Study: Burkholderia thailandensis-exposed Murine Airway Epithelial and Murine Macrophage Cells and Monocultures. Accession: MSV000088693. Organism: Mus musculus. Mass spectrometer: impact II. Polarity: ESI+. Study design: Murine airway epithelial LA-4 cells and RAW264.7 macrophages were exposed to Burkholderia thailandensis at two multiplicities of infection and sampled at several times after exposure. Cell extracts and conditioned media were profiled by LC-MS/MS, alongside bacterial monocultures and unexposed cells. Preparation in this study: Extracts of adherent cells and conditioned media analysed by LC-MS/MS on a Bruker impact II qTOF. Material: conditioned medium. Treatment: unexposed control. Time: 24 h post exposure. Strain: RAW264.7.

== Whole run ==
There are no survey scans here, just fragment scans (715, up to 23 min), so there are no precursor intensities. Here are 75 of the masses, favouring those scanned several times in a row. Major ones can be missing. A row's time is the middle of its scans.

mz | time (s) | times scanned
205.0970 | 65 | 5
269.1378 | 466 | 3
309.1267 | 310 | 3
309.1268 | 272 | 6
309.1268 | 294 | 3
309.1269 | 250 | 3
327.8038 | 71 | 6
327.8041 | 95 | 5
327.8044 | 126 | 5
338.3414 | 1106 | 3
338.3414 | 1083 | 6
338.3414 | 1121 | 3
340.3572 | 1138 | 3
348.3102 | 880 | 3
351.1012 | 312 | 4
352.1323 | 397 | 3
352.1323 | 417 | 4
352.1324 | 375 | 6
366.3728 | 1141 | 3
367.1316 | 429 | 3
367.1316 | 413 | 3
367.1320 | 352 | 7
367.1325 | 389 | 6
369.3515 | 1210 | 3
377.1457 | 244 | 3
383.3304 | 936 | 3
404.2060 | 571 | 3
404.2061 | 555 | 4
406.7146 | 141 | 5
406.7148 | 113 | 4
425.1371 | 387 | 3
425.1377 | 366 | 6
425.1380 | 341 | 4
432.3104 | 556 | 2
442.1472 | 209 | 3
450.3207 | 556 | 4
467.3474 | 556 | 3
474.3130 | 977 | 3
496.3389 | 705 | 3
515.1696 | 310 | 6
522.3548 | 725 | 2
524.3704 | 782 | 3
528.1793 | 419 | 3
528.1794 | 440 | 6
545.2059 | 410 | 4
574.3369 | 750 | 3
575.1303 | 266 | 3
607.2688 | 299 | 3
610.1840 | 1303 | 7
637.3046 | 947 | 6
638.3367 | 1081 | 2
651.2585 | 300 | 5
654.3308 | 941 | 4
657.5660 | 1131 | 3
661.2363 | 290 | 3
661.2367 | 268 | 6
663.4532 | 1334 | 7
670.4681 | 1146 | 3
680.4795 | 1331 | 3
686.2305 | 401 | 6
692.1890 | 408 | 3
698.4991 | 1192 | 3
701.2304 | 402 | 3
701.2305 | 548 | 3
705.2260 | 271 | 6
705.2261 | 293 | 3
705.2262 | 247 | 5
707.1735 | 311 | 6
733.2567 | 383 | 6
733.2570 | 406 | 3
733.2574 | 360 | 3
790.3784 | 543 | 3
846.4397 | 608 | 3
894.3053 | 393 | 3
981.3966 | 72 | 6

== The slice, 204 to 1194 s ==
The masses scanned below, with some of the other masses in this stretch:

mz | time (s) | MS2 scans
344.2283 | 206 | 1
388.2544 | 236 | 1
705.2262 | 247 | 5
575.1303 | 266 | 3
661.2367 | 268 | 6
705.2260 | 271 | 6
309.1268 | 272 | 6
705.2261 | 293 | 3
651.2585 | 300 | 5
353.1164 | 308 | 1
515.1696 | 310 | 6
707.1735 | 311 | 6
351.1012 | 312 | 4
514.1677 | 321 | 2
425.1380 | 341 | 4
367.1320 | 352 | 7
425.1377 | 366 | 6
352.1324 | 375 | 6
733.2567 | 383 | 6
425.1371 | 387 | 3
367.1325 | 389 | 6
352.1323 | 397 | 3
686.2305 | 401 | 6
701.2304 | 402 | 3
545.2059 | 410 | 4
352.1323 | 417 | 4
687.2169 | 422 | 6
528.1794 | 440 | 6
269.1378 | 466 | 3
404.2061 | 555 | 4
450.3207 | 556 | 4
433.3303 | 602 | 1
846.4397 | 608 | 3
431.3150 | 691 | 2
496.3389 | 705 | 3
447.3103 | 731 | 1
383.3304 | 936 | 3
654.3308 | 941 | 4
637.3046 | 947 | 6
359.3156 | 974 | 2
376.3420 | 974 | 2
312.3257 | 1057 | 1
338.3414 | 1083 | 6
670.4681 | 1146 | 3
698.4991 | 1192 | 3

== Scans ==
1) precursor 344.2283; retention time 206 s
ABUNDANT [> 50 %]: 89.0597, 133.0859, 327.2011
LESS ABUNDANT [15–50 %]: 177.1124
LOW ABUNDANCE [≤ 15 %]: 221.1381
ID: [M+NH4]+ of C14H30O8: heptaethylene glycol, OCCOCCOCCOCCOCCOCCOCCO. Class: Organooxygen compounds.
Annotated peaks: 327.2011 = C14H31O8+ (NH3 lost); 177.1124 = C8H17O4+ (piece *CCOCCOCCOCCO); 133.0859 = C6H13O3+ (piece *CCOCCOCCO); 89.0597 = C4H9O2+ (piece *CCOCCO)
Ranked candidates for C14H30O8 [M+NH4]+: heptaethylene glycol, OCCOCCOCCOCCOCCOCCOCCO: 0.94; not listed: 0.06

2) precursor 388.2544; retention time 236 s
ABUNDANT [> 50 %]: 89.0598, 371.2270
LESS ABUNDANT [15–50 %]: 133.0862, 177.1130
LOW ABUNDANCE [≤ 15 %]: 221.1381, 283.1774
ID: [M+NH4]+ of C16H34O9: Octaethylene glycol, OCCOCCOCCOCCOCCOCCOCCOCCO. Class: Organooxygen compounds.
Annotated peaks: 371.2270 = C16H35O9+ (NH3 lost); 177.1130 = C8H17O4+ (piece *CCOCCOCCOCCO); 133.0862 = C6H13O3+ (piece *CCOCCOCCO); 89.0598 = C4H9O2+ (piece *CCOCCO)
Ranked candidates for C16H34O9 [M+NH4]+: Octaethylene glycol, OCCOCCOCCOCCOCCOCCOCCOCCO: 0.92; not listed: 0.08

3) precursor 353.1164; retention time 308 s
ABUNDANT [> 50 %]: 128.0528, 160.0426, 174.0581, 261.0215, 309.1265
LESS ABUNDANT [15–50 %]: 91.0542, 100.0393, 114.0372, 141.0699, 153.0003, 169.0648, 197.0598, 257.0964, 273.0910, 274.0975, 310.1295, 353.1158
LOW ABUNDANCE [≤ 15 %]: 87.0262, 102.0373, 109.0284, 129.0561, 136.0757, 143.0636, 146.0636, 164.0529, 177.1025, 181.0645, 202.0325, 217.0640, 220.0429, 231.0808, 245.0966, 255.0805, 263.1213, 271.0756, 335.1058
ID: Ion C16H21N2O5S+, likely [M+H]+ of C16H20N2O5S; structure open. Class: Carboxylic acids and derivatives.
Annotated peaks: 353.1158 = C16H21N2O5S+ (precursor); 335.1058 = C16H19N2O4S+ (H2O lost); 309.1265 = C15H21N2O3S+ (CO2 lost); 274.0975 = C11H18N2O4S+•; 273.0910 = C11H17N2O4S+ (C5H4O lost); 271.0756 = C11H15N2O4S+ (C5H6O lost); 263.1213 = C14H19N2OS+ (C2H2O4 lost); 261.0215 = C13H9O4S+; 257.0964 = C11H17N2O3S+ (C5H4O2 lost); 255.0805 = C11H15N2O3S+ (C5H6O2 lost); 220.0429 = C11H10NO2S+ (C5H11NO3 lost); 217.0640 = C8H13N2O3S+ (C8H8O2 lost); 177.1025 = C10H13N2O+ (C6H8O4S lost); 174.0581 = C7H12NO2S+ (C9H9NO3 lost); 164.0529 = C9H10NS+ (C7H11NO5 lost); 160.0426 = C6H10NO2S+ (C10H11NO3 lost); 153.0003 = C7H5O2S+; 146.0636 = C6H12NOS+; 141.0699 = C11H9+; 136.0757 = C8H10NO+; 128.0528 = C6H10NS+; 114.0372 = C5H8NS+; 109.0284 = C6H5O2+; 100.0393 = C4H6NO2+; 91.0542 = C7H7+; 87.0262 = C4H7S+
Ranked candidates for C16H20N2O5S [M+H]+: Benzylpenicilloic acid, CC1(C)SC(C(NC(=O)Cc2ccccc2)C(=O)O)NC1C(=O)O: 0.47; CC1(C)C(C(=O)O)N2C(=O)C(NC(=O)Cc3ccccc3)C2[SH]1O: 0.13; CC1(C)SCC(NC(=O)OCc2ccccc2)C(=O)NC1C(=O)O: 0.04; not listed: 0.36

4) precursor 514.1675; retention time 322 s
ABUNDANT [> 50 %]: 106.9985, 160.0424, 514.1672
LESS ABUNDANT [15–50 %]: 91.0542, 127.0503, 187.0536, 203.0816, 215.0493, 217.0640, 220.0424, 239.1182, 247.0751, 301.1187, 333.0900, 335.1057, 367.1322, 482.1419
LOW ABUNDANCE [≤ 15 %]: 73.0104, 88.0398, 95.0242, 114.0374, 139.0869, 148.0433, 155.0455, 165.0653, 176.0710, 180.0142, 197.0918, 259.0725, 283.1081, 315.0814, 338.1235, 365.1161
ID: Ion C22H32N3O7S2+, likely [M+H]+ of C22H31N3O7S2; structure open. Class: Carboxylic acids and derivatives.
Annotated peaks: 514.1672 = C22H32N3O7S2+ (precursor); 482.1419 = C21H28N3O6S2+ (CH4O lost); 367.1322 = C17H23N2O5S+ (C5H9NO2S lost); 365.1161 = C17H21N2O5S+ (C5H11NO2S lost); 335.1057 = C16H19N2O4S+ (C6H13NO3S lost); 333.0900 = C16H17N2O4S+ (C6H15NO3S lost); 315.0814 = C13H19N2O3S2+ (C9H13NO4 lost); 301.1187 = C16H17N2O4+; 283.1081 = C16H15N2O3+; 239.1182 = C15H15N2O+; 220.0424 = C11H10NO2S+; 203.0816 = C11H11N2O2+; 197.0918 = C9H13N2O3+; 176.0710 = C10H10NO2+; 165.0653 = C8H9N2O2+; 160.0424 = C6H10NO2S+; 155.0455 = C6H7N2O3+; 148.0433 = C5H10NO2S+; 139.0869 = C7H11N2O+; 127.0503 = C5H7N2O2+; 114.0374 = C5H8NS+; 106.9985 = C3H7S2+; 95.0242 = C4H3N2O+; 91.0542 = C7H7+; 88.0398 = C3H6NO2+; 73.0104 = C3H5S+

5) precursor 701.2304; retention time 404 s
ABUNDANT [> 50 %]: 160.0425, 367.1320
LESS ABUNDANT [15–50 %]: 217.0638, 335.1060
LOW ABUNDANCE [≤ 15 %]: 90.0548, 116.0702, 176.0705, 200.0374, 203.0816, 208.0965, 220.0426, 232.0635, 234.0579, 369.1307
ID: Level 4: C23H45N2O20S+.
Annotated peaks: 367.1320 = C17H23N2O5S+; 335.1060 = C16H19N2O4S+; 234.0579 = C12H12NO2S+; 220.0426 = C11H10NO2S+; 208.0965 = C11H14NO3+; 176.0705 = C10H10NO2+; 160.0425 = C6H10NO2S+; 90.0548 = C3H8NO2+

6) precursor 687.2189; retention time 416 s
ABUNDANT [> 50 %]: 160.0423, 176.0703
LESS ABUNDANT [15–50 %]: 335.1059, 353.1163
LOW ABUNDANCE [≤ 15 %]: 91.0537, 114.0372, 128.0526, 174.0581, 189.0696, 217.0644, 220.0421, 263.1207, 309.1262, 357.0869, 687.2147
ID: The ion is best explained as C26H44N2O15PS+.
Annotated peaks: 687.2147 = C26H44N2O15PS+ (precursor); 220.0421 = C11H10NO2S+; 176.0703 = C10H10NO2+; 174.0581 = C7H12NO2S+; 160.0423 = C6H10NO2S+; 128.0526 = C6H10NS+; 114.0372 = C5H8NS+

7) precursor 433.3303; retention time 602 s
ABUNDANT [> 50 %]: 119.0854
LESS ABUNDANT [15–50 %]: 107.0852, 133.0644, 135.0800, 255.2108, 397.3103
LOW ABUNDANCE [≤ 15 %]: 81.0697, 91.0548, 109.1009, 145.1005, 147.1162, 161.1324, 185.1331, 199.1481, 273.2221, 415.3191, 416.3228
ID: Composition C27H45O4+; not identified further.
Annotated peaks: 415.3191 = C27H43O3+ (H2O lost); 397.3103 = C27H41O2+ (2 H2O lost); 273.2221 = C19H29O+ (C8H16O3 lost); 255.2108 = C19H27+ (C8H18O4 lost); 185.1331 = C14H17+; 161.1324 = C12H17+; 147.1162 = C11H15+; 145.1005 = C11H13+; 135.0800 = C9H11O+; 133.0644 = C9H9O+; 119.0854 = C9H11+; 109.1009 = C8H13+; 107.0852 = C8H11+; 91.0548 = C7H7+; 81.0697 = C6H9+

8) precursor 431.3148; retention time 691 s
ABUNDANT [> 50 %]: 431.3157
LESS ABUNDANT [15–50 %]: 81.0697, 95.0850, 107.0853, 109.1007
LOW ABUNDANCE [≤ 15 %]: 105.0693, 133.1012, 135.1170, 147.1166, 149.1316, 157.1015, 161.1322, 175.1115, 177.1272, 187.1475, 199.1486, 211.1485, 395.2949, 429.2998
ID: Composition C27H43O4+; not identified further. Class: Steroids and steroid derivatives.
Annotated peaks: 431.3157 = C27H43O4+ (precursor); 395.2949 = C27H39O2+ (2 H2O lost); 211.1485 = C16H19+; 199.1486 = C15H19+; 187.1475 = C14H19+; 177.1272 = C12H17O+; 175.1115 = C12H15O+; 161.1322 = C12H17+; 157.1015 = C12H13+; 149.1316 = C11H17+; 147.1166 = C11H15+; 135.1170 = C10H15+; 133.1012 = C10H13+; 109.1007 = C8H13+; 107.0853 = C8H11+; 105.0693 = C8H9+; 95.0850 = C7H11+; 81.0697 = C6H9+

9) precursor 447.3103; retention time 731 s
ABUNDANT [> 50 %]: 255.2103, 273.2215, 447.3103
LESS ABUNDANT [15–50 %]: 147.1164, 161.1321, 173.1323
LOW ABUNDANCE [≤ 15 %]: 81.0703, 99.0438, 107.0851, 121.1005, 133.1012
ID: Composition C27H43O5+; not identified further. Class: Steroids and steroid derivatives.
Annotated peaks: 447.3103 = C27H43O5+ (precursor); 273.2215 = C19H29O+ (C8H14O4 lost); 255.2103 = C19H27+ (C8H16O5 lost); 173.1323 = C13H17+; 161.1321 = C12H17+; 147.1164 = C11H15+; 133.1012 = C10H13+; 121.1005 = C9H13+; 107.0851 = C8H11+; 99.0438 = C5H7O2+; 81.0703 = C6H9+

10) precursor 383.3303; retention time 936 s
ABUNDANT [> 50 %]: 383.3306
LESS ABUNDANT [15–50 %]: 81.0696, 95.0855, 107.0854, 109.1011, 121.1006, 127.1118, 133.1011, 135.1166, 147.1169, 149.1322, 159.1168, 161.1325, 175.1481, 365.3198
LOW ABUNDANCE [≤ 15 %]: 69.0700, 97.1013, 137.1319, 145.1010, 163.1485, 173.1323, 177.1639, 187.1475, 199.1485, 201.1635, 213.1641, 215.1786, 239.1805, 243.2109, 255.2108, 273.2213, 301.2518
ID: Composition C27H43O+; not identified further. Class: Steroids and steroid derivatives.
Annotated peaks: 383.3306 = C27H43O+ (precursor); 365.3198 = C27H41+ (H2O lost); 301.2518 = C21H33O+ (C6H10 lost); 273.2213 = C19H29O+ (C8H14 lost); 255.2108 = C19H27+ (C8H16O lost); 243.2109 = C18H27+ (C9H16O lost); 215.1786 = C16H23+ (C11H20O lost); 213.1641 = C16H21+ (C11H22O lost); 201.1635 = C15H21+ (C12H22O lost); 199.1485 = C15H19+ (C12H24O lost); 187.1475 = C14H19+ (C13H24O lost); 177.1639 = C13H21+; 175.1481 = C13H19+; 173.1323 = C13H17+; 163.1485 = C12H19+; 161.1325 = C12H17+; 159.1168 = C12H15+; 149.1322 = C11H17+; 147.1169 = C11H15+; 145.1010 = C11H13+; 137.1319 = C10H17+; 135.1166 = C10H15+; 133.1011 = C10H13+; 127.1118 = C8H15O+; 121.1006 = C9H13+; 109.1011 = C8H13+; 107.0854 = C8H11+; 97.1013 = C7H13+; 95.0855 = C7H11+; 81.0696 = C6H9+; 69.0700 = C5H9+
Ranked candidates for C27H46O3 [M+H-2H2O]+: Dihydroxycholesterol, CC(CCCC(C)C1CCC2C3CC=C4CC(O)CCC4(C)C3CCC12C)C(O)O: 0.06; CC(CCCC(C)C1CCC2C3CC=C4CC(O)CCC4(C)C3CCC12C)COO: 0.04; not listed: 0.90

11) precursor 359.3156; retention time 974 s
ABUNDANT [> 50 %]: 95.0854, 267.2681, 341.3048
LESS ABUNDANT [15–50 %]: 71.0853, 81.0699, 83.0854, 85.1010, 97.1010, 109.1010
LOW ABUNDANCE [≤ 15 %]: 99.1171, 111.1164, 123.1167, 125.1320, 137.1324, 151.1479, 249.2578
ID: Tentative: MG 18:0 (C21H42O4, [M+H]+). Class: monoacylglycerol.
Annotated peaks: 341.3048 = C21H41O3+ (H2O lost); 267.2681 = C18H35O+ (C3H8O3 lost); 249.2578 = C18H33+; 151.1479 = C11H19+; 137.1324 = C10H17+; 125.1320 = C9H17+; 123.1167 = C9H15+; 111.1164 = C8H15+; 109.1010 = C8H13+; 99.1171 = C7H15+; 97.1010 = C7H13+; 95.0854 = C7H11+; 85.1010 = C6H13+; 83.0854 = C6H11+; 81.0699 = C6H9+; 71.0853 = C5H11+

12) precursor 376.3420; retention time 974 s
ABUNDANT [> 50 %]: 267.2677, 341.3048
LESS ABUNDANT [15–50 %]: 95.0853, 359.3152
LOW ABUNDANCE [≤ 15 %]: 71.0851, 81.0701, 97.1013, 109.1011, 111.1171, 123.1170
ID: Comes out with scan 11, and together they fit one molecule, C21H42O4, as [M+H]+ there and [M+NH4]+ here. C21H42O4, [M+NH4]+: MG 18:0 or an isomer (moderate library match). Compound class: monoacylglycerol.
Annotated peaks: 341.3048 = C21H41O3+ (H2O + NH3 lost); 267.2677 = C18H35O+; 123.1170 = C9H15+; 109.1011 = C8H13+; 97.1013 = C7H13+; 95.0853 = C7H11+; 81.0701 = C6H9+; 71.0851 = C5H11+

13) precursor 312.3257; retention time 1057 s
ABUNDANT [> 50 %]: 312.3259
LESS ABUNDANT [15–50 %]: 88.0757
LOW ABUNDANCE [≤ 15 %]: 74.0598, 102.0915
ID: Ion C20H42NO+, likely [M+H]+ of C20H41NO; structure open.
Annotated peaks: 312.3259 = C20H42NO+ (precursor); 102.0915 = C5H12NO+; 88.0757 = C4H10NO+; 74.0598 = C3H8NO+
Ranked candidates for C20H41NO [M+H]+: Icosanamide, CCCCCCCCCCCCCCCCCCCC(N)=O: 0.46; not listed: 0.54

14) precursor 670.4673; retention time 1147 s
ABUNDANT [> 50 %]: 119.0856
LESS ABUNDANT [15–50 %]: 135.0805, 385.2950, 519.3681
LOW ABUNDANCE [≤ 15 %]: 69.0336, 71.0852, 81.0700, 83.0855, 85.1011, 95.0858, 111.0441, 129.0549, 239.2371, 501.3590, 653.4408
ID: Best ion formula, uncertain: C40H64NO7+.
Annotated peaks: 653.4408 = C40H61O7+ (NH3 lost); 519.3681 = C31H51O6+ (C9H13NO lost); 501.3590 = C31H49O5+ (C9H15NO2 lost); 385.2950 = C22H41O5+; 239.2371 = C16H31O+; 135.0805 = C9H11O+; 129.0549 = C6H9O3+; 119.0856 = C9H11+; 111.0441 = C6H7O2+; 95.0858 = C7H11+; 85.1011 = C6H13+; 83.0855 = C6H11+; 81.0700 = C6H9+

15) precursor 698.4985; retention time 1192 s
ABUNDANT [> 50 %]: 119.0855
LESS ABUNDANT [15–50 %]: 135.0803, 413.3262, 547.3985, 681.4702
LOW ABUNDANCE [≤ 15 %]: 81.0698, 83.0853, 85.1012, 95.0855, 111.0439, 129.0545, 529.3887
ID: Best ion formula, uncertain: C42H68NO7+.
Annotated peaks: 681.4702 = C42H65O7+ (NH3 lost); 547.3985 = C33H55O6+ (C9H13NO lost); 529.3887 = C33H53O5+ (C9H15NO2 lost); 413.3262 = C24H45O5+; 135.0803 = C9H11O+; 129.0545 = C6H9O3+; 119.0855 = C9H11+; 111.0439 = C6H7O2+; 95.0855 = C7H11+; 85.1012 = C6H13+; 81.0698 = C6H9+

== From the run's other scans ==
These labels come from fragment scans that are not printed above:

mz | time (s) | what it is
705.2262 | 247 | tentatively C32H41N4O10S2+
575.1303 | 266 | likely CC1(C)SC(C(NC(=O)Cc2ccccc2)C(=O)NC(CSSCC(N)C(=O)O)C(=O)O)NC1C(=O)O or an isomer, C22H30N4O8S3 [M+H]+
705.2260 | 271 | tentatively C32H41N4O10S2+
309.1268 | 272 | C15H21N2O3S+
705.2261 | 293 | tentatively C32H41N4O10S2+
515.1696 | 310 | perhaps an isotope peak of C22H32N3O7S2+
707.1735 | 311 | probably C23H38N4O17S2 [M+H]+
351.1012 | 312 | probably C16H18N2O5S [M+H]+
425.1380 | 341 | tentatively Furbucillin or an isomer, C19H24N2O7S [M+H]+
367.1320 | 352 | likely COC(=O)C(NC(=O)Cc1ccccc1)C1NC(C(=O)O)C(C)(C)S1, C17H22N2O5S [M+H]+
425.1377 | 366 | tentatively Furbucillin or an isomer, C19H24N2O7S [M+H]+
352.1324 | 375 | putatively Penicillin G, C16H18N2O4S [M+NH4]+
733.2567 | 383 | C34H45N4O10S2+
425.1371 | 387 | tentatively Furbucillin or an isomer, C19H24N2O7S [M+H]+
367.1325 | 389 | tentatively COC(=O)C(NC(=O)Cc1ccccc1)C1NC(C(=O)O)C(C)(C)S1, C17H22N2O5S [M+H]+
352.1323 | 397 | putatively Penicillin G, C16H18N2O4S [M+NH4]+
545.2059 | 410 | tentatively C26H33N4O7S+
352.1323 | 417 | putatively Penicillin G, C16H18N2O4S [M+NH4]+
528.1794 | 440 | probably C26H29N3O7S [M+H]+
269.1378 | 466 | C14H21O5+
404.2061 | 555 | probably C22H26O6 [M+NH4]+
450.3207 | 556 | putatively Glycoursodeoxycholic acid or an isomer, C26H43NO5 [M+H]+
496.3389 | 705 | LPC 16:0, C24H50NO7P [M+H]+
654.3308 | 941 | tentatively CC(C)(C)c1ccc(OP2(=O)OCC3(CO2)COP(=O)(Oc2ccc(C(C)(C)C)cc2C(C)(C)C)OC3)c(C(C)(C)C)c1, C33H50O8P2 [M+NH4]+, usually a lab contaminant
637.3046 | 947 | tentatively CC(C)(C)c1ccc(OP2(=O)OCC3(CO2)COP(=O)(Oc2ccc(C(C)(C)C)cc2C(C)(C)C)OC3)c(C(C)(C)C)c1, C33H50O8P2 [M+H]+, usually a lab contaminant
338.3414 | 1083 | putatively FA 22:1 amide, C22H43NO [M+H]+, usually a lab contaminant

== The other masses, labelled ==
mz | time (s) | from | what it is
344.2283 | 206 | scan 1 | heptaethylene glycol, C14H30O8 [M+NH4]+, usually a lab contaminant
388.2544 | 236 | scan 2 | Octaethylene glycol, C16H34O9 [M+NH4]+, usually a lab contaminant
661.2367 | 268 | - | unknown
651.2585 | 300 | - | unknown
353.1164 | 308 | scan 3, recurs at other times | probably C16H20N2O5S [M+H]+ (perhaps background, or a peak's tail)
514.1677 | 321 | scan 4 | probably C22H31N3O7S2 [M+H]+
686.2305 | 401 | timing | probably [2M+NH4]+ of the molecule that gives 352.1323 (putatively Penicillin G)
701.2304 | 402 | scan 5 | C23H45N2O20S+
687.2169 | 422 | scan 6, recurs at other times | C26H44N2O15PS+ (perhaps background, or a peak's tail)
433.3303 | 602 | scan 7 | C27H45O4+
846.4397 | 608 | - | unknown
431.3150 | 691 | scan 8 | C27H43O4+
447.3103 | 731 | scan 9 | C27H43O5+
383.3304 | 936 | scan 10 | C27H43O+
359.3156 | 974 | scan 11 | tentatively MG 18:0 or an isomer, C21H42O4 [M+H]+
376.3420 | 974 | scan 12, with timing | probably [M+NH4]+ of the molecule that gives 359.3156 (tentatively MG 18:0 or an isomer)
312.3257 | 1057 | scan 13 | probably C20H41NO [M+H]+
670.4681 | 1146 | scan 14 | tentatively C40H64NO7+
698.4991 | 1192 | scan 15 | tentatively C42H68NO7+

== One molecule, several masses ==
- At 397 s, 2 masses probably come from one molecule, putatively Penicillin G (C16H18N2O4S): 352.1323 [M+NH4]+ and 686.2305 [2M+NH4]+.
- At 974 s, 2 masses probably come from one molecule, tentatively MG 18:0 or an isomer (C21H42O4): 359.3156 [M+H]+ and 376.3420 [M+NH4]+.